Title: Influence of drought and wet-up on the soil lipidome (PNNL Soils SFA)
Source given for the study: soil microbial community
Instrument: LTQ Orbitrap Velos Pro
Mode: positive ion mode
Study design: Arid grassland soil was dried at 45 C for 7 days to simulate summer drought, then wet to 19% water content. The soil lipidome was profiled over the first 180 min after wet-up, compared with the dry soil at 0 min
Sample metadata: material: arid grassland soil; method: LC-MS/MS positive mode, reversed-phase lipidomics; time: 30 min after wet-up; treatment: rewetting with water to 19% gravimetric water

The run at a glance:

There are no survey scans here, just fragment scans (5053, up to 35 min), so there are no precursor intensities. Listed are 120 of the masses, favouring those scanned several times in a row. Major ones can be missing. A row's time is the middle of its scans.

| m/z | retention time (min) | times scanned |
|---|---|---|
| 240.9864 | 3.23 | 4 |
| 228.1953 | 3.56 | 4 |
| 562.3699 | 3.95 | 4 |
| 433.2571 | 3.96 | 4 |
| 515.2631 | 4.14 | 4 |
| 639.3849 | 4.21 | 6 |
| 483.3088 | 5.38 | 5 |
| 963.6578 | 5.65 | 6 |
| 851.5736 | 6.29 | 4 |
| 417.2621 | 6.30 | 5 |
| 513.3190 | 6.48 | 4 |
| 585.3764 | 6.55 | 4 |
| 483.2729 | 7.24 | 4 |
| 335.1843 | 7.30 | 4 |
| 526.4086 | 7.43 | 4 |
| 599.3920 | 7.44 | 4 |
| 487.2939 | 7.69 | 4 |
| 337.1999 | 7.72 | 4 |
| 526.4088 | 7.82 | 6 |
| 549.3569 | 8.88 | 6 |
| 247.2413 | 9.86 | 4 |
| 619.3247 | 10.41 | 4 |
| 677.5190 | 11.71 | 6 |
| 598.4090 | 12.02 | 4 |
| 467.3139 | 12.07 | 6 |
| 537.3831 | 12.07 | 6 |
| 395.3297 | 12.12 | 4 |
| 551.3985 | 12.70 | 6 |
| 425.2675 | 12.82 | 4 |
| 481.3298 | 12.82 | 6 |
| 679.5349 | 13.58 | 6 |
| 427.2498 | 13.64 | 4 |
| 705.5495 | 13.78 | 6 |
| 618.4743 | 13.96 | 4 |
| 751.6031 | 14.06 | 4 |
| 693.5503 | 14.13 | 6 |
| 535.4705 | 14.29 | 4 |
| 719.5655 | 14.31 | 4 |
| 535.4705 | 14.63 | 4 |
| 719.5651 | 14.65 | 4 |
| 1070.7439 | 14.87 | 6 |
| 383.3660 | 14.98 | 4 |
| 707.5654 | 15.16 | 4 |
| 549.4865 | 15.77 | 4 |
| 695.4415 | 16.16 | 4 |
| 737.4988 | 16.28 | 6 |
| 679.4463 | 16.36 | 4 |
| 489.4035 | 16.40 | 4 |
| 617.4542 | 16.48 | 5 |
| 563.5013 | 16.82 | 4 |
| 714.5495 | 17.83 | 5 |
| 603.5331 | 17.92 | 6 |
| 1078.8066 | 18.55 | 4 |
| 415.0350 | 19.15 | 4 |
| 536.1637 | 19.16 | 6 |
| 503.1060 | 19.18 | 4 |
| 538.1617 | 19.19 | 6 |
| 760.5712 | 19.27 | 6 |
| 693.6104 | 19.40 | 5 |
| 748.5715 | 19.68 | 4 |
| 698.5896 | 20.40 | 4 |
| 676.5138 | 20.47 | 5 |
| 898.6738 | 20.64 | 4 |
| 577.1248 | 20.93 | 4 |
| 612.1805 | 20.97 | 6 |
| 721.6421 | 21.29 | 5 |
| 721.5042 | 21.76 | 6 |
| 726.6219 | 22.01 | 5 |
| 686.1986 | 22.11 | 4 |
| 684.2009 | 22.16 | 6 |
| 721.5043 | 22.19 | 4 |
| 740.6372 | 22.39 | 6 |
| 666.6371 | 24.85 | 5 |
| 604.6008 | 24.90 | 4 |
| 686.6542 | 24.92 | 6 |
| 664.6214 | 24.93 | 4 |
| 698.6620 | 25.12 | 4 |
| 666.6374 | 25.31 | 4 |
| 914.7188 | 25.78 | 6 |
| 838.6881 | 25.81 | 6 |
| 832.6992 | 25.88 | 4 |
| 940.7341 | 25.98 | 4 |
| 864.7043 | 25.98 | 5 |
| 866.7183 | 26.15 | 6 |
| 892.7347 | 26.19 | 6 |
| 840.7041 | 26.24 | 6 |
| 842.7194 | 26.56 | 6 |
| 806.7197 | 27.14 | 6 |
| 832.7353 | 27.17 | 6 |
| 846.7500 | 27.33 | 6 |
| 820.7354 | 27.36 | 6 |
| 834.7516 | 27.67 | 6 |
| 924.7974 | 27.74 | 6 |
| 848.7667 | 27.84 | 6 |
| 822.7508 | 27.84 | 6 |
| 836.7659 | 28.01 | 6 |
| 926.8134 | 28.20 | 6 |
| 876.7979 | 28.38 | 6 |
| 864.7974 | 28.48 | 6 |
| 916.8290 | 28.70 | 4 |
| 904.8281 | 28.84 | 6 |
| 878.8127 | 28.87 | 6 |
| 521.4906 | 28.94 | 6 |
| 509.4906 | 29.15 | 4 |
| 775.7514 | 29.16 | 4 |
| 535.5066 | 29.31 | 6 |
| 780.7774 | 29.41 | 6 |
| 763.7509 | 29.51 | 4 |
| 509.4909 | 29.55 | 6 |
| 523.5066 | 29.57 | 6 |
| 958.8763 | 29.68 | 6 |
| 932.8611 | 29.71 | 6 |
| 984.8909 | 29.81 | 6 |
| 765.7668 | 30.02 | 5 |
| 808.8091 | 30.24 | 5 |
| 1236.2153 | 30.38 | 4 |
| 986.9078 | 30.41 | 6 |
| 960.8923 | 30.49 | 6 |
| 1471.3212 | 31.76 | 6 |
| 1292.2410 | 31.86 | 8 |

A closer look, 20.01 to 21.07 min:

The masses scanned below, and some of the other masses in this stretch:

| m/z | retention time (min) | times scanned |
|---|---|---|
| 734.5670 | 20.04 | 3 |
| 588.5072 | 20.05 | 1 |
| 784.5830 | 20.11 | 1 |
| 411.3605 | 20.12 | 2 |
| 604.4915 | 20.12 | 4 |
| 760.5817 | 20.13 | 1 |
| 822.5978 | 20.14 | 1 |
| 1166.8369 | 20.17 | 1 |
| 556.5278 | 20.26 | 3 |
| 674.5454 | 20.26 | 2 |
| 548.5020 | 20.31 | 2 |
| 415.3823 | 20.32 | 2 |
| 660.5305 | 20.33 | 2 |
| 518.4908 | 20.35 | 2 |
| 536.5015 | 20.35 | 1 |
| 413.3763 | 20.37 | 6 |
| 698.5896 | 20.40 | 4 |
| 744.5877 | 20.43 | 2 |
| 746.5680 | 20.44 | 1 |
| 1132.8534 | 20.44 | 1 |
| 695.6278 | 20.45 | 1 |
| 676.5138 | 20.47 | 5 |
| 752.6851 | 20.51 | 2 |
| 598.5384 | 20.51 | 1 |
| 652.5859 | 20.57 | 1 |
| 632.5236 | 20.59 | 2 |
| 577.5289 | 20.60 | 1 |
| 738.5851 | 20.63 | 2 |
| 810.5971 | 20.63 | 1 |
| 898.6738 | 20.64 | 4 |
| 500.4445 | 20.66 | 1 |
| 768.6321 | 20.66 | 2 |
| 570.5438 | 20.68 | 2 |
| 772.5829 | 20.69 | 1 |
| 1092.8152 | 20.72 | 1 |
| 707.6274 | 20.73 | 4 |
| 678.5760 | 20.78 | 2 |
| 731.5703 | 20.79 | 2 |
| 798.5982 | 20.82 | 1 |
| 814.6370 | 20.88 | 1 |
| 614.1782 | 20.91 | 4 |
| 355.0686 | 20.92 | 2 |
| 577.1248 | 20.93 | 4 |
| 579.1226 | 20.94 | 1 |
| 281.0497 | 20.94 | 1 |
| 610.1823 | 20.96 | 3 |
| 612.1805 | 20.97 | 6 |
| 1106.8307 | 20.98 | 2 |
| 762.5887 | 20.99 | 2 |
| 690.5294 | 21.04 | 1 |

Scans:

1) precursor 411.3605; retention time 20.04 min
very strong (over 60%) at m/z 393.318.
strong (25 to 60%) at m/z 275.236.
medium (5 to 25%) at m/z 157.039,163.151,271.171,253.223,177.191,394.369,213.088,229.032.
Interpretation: Tentative composition C29H47O+. This scan alone may not settle the call.

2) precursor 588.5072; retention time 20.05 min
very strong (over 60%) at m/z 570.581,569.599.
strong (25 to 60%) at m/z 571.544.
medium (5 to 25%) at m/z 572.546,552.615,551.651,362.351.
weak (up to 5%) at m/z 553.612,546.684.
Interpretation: Reads as inorganic or metal-containing ion.

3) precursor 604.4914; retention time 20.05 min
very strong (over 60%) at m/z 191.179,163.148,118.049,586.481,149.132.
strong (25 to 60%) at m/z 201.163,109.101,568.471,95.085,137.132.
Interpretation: Likely formula C37H65NO5 ([M+H]+, ion C37H66NO5+). Likely class: Prenol lipids.
Fragment ions:
m/z 95.085 C7H11+
m/z 109.101 C8H13+
m/z 118.049 C4H8NO3+
m/z 137.132 C10H17+
m/z 149.132 C11H17+
m/z 163.148 C12H19+
m/z 191.179 C14H23+
m/z 201.163 C15H21+
m/z 568.471 C37H62NO3+ (2 H2O lost)
m/z 586.481 C37H64NO4+ (H2O lost)

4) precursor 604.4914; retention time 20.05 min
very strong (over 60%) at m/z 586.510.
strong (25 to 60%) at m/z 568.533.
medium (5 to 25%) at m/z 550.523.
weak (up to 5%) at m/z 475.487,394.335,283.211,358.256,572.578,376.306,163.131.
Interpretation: The ion is C37H66NO5+. This scan alone may not settle the call. Some main peaks are unassigned, so the spectrum may be mixed.

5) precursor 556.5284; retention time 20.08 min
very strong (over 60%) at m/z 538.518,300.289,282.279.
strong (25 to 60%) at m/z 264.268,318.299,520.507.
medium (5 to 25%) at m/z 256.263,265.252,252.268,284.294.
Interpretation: Probably Cer 34:0;O3, C34H69NO4, as [M+H]+.
Fragment ions:
m/z 252.268 C17H34N+
m/z 256.263 C16H34NO+
m/z 264.268 C18H34N+
m/z 265.252 C18H33O+
m/z 282.279 C18H36NO+
m/z 284.294 C18H38NO+
m/z 300.289 C18H38NO2+
m/z 318.299 C18H40NO3+
m/z 520.507 C34H66NO2+ (2 H2O lost)
m/z 538.518 C34H68NO3+ (H2O lost)

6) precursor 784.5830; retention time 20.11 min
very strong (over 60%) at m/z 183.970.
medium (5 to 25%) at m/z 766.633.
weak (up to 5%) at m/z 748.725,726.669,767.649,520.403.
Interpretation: Tentative composition C44H83NO8P+. This scan alone may not settle the call. Some main peaks are unassigned, so the spectrum may be mixed.

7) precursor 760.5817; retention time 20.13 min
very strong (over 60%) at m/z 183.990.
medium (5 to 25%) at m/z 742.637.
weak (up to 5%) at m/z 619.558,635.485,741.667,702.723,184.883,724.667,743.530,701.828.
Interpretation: Tentative composition C42H83NO8P+. This scan alone may not settle the call. Some main peaks are unassigned, so the spectrum may be mixed.

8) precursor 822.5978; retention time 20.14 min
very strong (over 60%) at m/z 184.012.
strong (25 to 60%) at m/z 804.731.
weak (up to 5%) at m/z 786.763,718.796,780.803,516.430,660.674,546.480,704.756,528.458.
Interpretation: Tentative composition C47H85NO8P+.

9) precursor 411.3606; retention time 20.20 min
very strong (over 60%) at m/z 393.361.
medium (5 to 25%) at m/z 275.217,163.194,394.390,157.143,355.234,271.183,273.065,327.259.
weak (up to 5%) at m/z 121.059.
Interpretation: Tentative composition C29H47O+. This scan alone may not settle the call.

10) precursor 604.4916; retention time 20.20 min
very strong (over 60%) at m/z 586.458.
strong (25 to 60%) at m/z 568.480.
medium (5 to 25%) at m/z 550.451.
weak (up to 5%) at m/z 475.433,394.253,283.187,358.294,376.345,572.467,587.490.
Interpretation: The ion is C37H66NO5+. Likely class: Prenol lipids. This scan alone may not settle the call.
Fragment ions:
m/z 586.458 C37H62O5+•

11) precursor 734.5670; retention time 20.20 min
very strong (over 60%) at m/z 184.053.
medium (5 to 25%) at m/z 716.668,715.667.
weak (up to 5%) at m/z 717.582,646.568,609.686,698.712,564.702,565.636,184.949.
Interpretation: The ion is C40H81NO8P+. This scan alone may not settle the call.

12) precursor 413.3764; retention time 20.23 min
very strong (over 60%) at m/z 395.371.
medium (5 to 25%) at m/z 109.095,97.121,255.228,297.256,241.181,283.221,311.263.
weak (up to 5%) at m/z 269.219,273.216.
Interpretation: Tentative composition C29H49O+.

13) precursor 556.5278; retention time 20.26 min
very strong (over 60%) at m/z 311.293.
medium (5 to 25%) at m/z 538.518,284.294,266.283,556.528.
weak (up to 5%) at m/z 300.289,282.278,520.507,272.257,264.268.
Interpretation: Likely formula C34H69NO4 ([M+H]+, ion C34H70NO4+). Likely class: Sphingolipids.
Fragment ions:
m/z 266.283 C18H36N+
m/z 282.278 C18H36NO+
m/z 284.294 C18H38NO+
m/z 300.289 C18H38NO2+
m/z 311.293 C20H39O2+
m/z 520.507 C34H66NO2+ (2 H2O lost)
m/z 538.518 C34H68NO3+ (H2O lost)
m/z 556.528 precursor

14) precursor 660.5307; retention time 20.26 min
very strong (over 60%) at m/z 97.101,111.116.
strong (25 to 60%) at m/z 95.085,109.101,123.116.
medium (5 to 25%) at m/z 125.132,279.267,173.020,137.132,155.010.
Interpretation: Tentative composition C37H75NO6P+. Likely class: Glycerophospholipids.
Fragment ions:
m/z 95.085 C7H11+
m/z 97.101 C7H13+
m/z 109.101 C8H13+
m/z 111.116 C8H15+
m/z 123.116 C9H15+
m/z 125.132 C9H17+
m/z 137.132 C10H17+
m/z 155.010 C3H8O5P+
m/z 173.020 C3H10O6P+
m/z 279.267 C19H35O+

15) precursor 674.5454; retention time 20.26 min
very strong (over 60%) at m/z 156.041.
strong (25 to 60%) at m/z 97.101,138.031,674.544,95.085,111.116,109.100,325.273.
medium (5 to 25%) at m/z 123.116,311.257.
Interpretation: Likely formula C38H76NO6P ([M+H]+, ion C38H77NO6P+).
Fragment ions:
m/z 95.085 C7H11+
m/z 97.101 C7H13+
m/z 109.100 C8H13+
m/z 111.116 C8H15+
m/z 123.116 C9H15+
m/z 138.031 C3H9NO3P+
m/z 156.041 C3H11NO4P+
m/z 311.257 C19H35O3+
m/z 325.273 C20H37O3+
m/z 674.544 precursor

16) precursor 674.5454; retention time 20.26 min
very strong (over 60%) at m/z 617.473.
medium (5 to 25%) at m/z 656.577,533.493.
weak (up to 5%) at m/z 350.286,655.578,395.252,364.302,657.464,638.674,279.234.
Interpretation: Tentative composition C38H77NO6P+. This scan alone may not settle the call.

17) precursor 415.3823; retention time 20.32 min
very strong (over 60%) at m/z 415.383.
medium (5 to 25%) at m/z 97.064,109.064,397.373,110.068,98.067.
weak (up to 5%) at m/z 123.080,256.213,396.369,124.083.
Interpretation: Losses from the precursor: H2O to 397.373. Fragments with one fitting formula: 123.080 C8H11O+, 109.064 C7H9O+, 97.064 C6H9O+.

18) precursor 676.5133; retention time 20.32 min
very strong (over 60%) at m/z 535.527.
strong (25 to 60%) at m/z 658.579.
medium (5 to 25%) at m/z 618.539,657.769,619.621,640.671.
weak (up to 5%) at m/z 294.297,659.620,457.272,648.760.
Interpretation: Reads as inorganic or metal-containing ion.

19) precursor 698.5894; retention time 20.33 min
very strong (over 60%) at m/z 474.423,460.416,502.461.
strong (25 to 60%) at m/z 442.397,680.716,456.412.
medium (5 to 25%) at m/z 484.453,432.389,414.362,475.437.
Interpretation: The ion is C41H80NO7+. This scan alone may not settle the call.

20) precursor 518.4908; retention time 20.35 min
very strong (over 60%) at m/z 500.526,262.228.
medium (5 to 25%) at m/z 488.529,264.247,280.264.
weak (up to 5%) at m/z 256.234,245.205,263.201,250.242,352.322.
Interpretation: The ion is C34H64NO2+. This scan alone may not settle the call. Some main peaks are unassigned, so the spectrum may be mixed.

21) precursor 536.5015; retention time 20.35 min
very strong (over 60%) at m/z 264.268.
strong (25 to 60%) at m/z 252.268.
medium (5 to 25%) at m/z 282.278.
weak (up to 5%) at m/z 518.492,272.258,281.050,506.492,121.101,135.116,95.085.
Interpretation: ceramide; Cer 18:1;O2/16:1; C34H65NO3; [M+H]+.
Fragment ions:
m/z 252.268 C17H34N+
m/z 264.268 C18H34N+
m/z 282.278 C18H36NO+
m/z 518.492 C34H64NO2+ (H2O lost)

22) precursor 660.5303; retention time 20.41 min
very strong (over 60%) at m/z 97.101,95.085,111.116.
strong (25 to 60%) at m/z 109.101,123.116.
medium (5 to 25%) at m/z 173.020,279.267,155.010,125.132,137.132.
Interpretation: Tentative composition C37H75NO6P+. Likely class: Glycerophospholipids.
Fragment ions:
m/z 95.085 C7H11+
m/z 97.101 C7H13+
m/z 109.101 C8H13+
m/z 111.116 C8H15+
m/z 123.116 C9H15+
m/z 125.132 C9H17+
m/z 137.132 C10H17+
m/z 155.010 C3H8O5P+
m/z 173.020 C3H10O6P+
m/z 279.267 C19H35O+

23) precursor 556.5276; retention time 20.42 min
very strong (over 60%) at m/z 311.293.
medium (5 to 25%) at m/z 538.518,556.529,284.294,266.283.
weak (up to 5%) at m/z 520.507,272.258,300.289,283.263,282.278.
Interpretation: Likely formula C34H69NO4 ([M+H]+, ion C34H70NO4+). Likely class: Sphingolipids.
Fragment ions:
m/z 266.283 C18H36N+
m/z 284.294 C18H38NO+
m/z 311.293 C20H39O2+
m/z 538.518 C34H68NO3+ (H2O lost)
m/z 556.529 precursor

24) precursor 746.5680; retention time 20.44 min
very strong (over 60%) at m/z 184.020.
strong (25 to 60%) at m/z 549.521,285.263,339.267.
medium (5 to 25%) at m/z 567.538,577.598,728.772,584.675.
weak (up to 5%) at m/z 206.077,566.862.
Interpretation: Tentative composition C41H81NO8P+. This scan alone may not settle the call.

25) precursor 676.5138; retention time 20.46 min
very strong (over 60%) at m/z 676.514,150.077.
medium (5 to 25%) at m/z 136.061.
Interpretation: Reads as inorganic or metal-containing ion. This scan alone may not settle the call.

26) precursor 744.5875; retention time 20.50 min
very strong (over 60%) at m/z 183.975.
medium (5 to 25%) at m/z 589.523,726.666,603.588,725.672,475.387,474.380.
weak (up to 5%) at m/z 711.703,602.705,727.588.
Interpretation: Tentative composition C42H83NO7P+. This scan alone may not settle the call.

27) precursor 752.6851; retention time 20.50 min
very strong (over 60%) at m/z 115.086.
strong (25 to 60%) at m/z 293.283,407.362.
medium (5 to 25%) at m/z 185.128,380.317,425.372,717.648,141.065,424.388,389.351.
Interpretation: Tentative formulas, best first: C45H90N3O5+, score 0.81. If right, neutral C45H89N3O5, [M+H]+. If C45H90N3O5+: assigned product ions: 717.648 C45H85N2O4+, 425.372 C25H49N2O3+, 424.388 C25H50N3O2+, 407.362 C25H47N2O2+, 389.351 C25H45N2O+, 293.283 C20H37O+, 185.128 C9H17N2O2+, 141.065 C6H9N2O2+, 115.086 C5H11N2O+.

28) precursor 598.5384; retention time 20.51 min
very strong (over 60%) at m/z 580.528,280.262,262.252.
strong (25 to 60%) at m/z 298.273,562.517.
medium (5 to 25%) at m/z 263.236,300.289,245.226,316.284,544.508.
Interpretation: Tentatively the lipid Cer 36:1;O4 (C36H71NO5, [M+H]+).
Fragment ions:
m/z 245.226 C18H29+
m/z 262.252 C18H32N+
m/z 263.236 C18H31O+
m/z 280.262 C18H34NO+
m/z 298.273 C18H36NO2+
m/z 300.289 C18H38NO2+
m/z 316.284 C18H38NO3+
m/z 544.508 C36H66NO2+ (3 H2O lost)
m/z 562.517 C36H68NO3+ (2 H2O lost)
m/z 580.528 C36H70NO4+ (H2O lost)

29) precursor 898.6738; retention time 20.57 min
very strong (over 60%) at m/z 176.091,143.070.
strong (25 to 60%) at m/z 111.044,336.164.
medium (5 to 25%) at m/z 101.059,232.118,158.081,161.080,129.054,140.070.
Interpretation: Fragments with one fitting formula: 161.080 C7H13O4+, 158.081 C7H12NO3+, 143.070 C7H11O3+, 140.070 C7H10NO2+, 129.054 C6H9O3+, 111.044 C6H7O2+, 101.059 C5H9O2+.

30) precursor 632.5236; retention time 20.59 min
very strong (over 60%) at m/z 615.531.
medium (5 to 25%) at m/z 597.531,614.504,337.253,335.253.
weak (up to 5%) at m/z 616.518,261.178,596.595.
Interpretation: Reads as inorganic or metal-containing ion.

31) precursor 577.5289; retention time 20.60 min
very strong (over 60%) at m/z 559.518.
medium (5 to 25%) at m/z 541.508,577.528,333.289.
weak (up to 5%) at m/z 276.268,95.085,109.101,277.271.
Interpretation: Tentative composition C36H69N2O3+.
Fragment ions:
m/z 333.289 C21H37N2O+
m/z 541.508 C36H65N2O+ (2 H2O lost)
m/z 559.518 C36H67N2O2+ (H2O lost)
m/z 577.528 precursor
Ranked candidates for C36H68N2O3 [M+H]+:
2,3-bis(2-hydroxypentadecylamino)phenol, CCCCCCCCCCCCCC(O)CNc1cccc(O)c1NCC(O)CCCCCCCCCCCCC (0.21)
not listed (0.79)

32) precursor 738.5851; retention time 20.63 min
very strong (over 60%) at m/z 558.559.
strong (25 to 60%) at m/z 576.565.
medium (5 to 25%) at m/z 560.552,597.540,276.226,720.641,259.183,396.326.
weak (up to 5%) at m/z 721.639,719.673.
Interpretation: Likely formula C43H79NO8 ([M+H]+, ion C43H80NO8+). Likely class: Sphingolipids. This scan alone may not settle the call.
Fragment ions:
m/z 558.559 C38H72NO+ (C5H8O7 lost)

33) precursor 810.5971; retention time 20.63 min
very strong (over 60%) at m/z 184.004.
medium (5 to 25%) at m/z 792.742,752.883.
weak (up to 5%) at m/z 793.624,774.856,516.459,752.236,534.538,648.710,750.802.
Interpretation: Tentative composition C46H85NO8P+. This scan alone may not settle the call.

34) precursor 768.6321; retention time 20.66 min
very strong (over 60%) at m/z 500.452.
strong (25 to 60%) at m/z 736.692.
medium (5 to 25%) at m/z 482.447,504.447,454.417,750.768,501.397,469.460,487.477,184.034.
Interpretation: Tentative composition C45H86NO8+. This scan alone may not settle the call.

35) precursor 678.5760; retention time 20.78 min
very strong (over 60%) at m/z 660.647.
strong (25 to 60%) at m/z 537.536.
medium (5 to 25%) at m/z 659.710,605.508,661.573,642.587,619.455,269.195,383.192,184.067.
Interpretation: The ion is C38H81NO6P+. This scan alone may not settle the call.

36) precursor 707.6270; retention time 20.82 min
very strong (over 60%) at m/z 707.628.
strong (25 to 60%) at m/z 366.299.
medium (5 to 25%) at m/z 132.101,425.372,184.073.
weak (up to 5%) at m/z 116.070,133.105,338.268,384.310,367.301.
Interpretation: Tentative formulas, best first: C43H83N2O5+, score 0.81. If C43H83N2O5+: fragments: 425.372 C25H49N2O3+, 384.310 C22H42NO4+, 366.299 C22H40NO3+, 338.268 C20H36NO3+, 132.101 C6H14NO2+, 116.070 C5H10NO2+.

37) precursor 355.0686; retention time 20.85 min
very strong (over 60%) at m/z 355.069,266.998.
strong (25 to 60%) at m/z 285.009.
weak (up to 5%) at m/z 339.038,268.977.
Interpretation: Reads as siloxane background ion.

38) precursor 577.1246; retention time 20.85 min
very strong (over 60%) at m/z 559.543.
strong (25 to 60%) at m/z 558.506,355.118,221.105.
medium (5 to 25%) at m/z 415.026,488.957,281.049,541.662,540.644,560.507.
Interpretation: Reads as siloxane background ion. This scan alone may not settle the call.

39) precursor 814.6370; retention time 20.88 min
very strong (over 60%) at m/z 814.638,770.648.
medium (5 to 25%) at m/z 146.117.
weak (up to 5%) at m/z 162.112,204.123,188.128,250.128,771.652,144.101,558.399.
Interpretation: Losses from the precursor: CO2 to 770.648. Fragments with one fitting formula: 146.117 C7H16NO2+.

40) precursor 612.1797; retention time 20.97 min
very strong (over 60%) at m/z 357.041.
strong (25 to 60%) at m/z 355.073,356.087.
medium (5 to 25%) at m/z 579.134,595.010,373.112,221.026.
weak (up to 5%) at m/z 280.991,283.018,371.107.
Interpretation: Reads as siloxane background ion. This scan alone may not settle the call.

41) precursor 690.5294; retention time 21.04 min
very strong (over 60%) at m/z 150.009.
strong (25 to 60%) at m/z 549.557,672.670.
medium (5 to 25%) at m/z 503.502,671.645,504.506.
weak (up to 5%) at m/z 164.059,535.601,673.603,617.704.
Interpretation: Reads as inorganic or metal-containing ion.

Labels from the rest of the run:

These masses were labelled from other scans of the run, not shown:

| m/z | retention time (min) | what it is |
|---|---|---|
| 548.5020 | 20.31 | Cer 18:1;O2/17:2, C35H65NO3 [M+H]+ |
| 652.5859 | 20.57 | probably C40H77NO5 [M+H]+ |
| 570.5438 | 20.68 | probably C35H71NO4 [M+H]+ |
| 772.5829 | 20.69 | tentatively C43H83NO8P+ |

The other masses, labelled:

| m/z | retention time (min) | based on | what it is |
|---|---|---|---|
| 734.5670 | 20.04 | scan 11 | probably C40H81NO8P+ |
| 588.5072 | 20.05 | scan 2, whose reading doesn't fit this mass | unknown |
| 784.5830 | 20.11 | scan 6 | tentatively C44H83NO8P+ (the spectrum may be mixed) |
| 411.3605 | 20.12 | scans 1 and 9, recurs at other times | tentatively C29H47O+ (perhaps background, or a peak's tail) |
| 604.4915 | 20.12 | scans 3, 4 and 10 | probably C37H65NO5 [M+H]+ |
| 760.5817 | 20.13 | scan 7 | tentatively C42H83NO8P+ (the spectrum may be mixed) |
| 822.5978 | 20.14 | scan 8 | tentatively C47H85NO8P+ |
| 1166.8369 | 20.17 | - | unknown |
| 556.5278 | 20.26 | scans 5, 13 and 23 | likely Cer 34:0;O3, C34H69NO4 [M+H]+ |
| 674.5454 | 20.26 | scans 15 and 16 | probably C38H76NO6P [M+H]+ |
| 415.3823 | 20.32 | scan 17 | unknown |
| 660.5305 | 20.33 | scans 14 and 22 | tentatively C37H75NO6P+ |
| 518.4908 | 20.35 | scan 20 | probably C34H64NO2+ (the spectrum may be mixed) |
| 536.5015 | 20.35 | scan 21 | Cer 18:1;O2/16:1, C34H65NO3 [M+H]+ |
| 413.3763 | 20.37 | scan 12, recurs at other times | tentatively C29H49O+ (perhaps background, or a peak's tail) |
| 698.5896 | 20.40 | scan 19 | probably C41H80NO7+ |
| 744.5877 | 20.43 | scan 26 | tentatively C42H83NO7P+ |
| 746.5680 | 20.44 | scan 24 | tentatively C41H81NO8P+ |
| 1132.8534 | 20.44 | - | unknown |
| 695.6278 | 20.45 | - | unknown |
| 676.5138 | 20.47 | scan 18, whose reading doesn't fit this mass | unknown |
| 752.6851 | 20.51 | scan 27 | unknown |
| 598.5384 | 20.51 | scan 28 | tentatively Cer 36:1;O4, C36H71NO5 [M+H]+ |
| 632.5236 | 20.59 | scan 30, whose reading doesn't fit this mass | unknown |
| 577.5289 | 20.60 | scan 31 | tentatively C36H69N2O3+ |
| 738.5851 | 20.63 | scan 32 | probably C43H79NO8 [M+H]+ |
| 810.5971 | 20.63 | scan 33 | tentatively C46H85NO8P+ |
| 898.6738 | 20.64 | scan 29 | unknown |
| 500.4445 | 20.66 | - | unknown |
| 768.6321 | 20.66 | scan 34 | tentatively C45H86NO8+ |
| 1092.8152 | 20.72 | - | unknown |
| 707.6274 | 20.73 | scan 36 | unknown |
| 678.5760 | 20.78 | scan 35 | probably C38H81NO6P+ |
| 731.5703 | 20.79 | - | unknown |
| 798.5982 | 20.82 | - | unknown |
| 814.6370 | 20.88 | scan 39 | unknown |
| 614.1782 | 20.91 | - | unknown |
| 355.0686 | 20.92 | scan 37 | probably a siloxane background ion |
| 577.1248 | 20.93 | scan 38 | probably a siloxane background ion |
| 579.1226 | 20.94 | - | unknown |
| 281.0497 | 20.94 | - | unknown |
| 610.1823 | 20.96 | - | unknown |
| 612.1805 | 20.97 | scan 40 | probably a siloxane background ion |
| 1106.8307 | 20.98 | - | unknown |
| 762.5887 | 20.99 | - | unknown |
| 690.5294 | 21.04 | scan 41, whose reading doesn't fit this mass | unknown |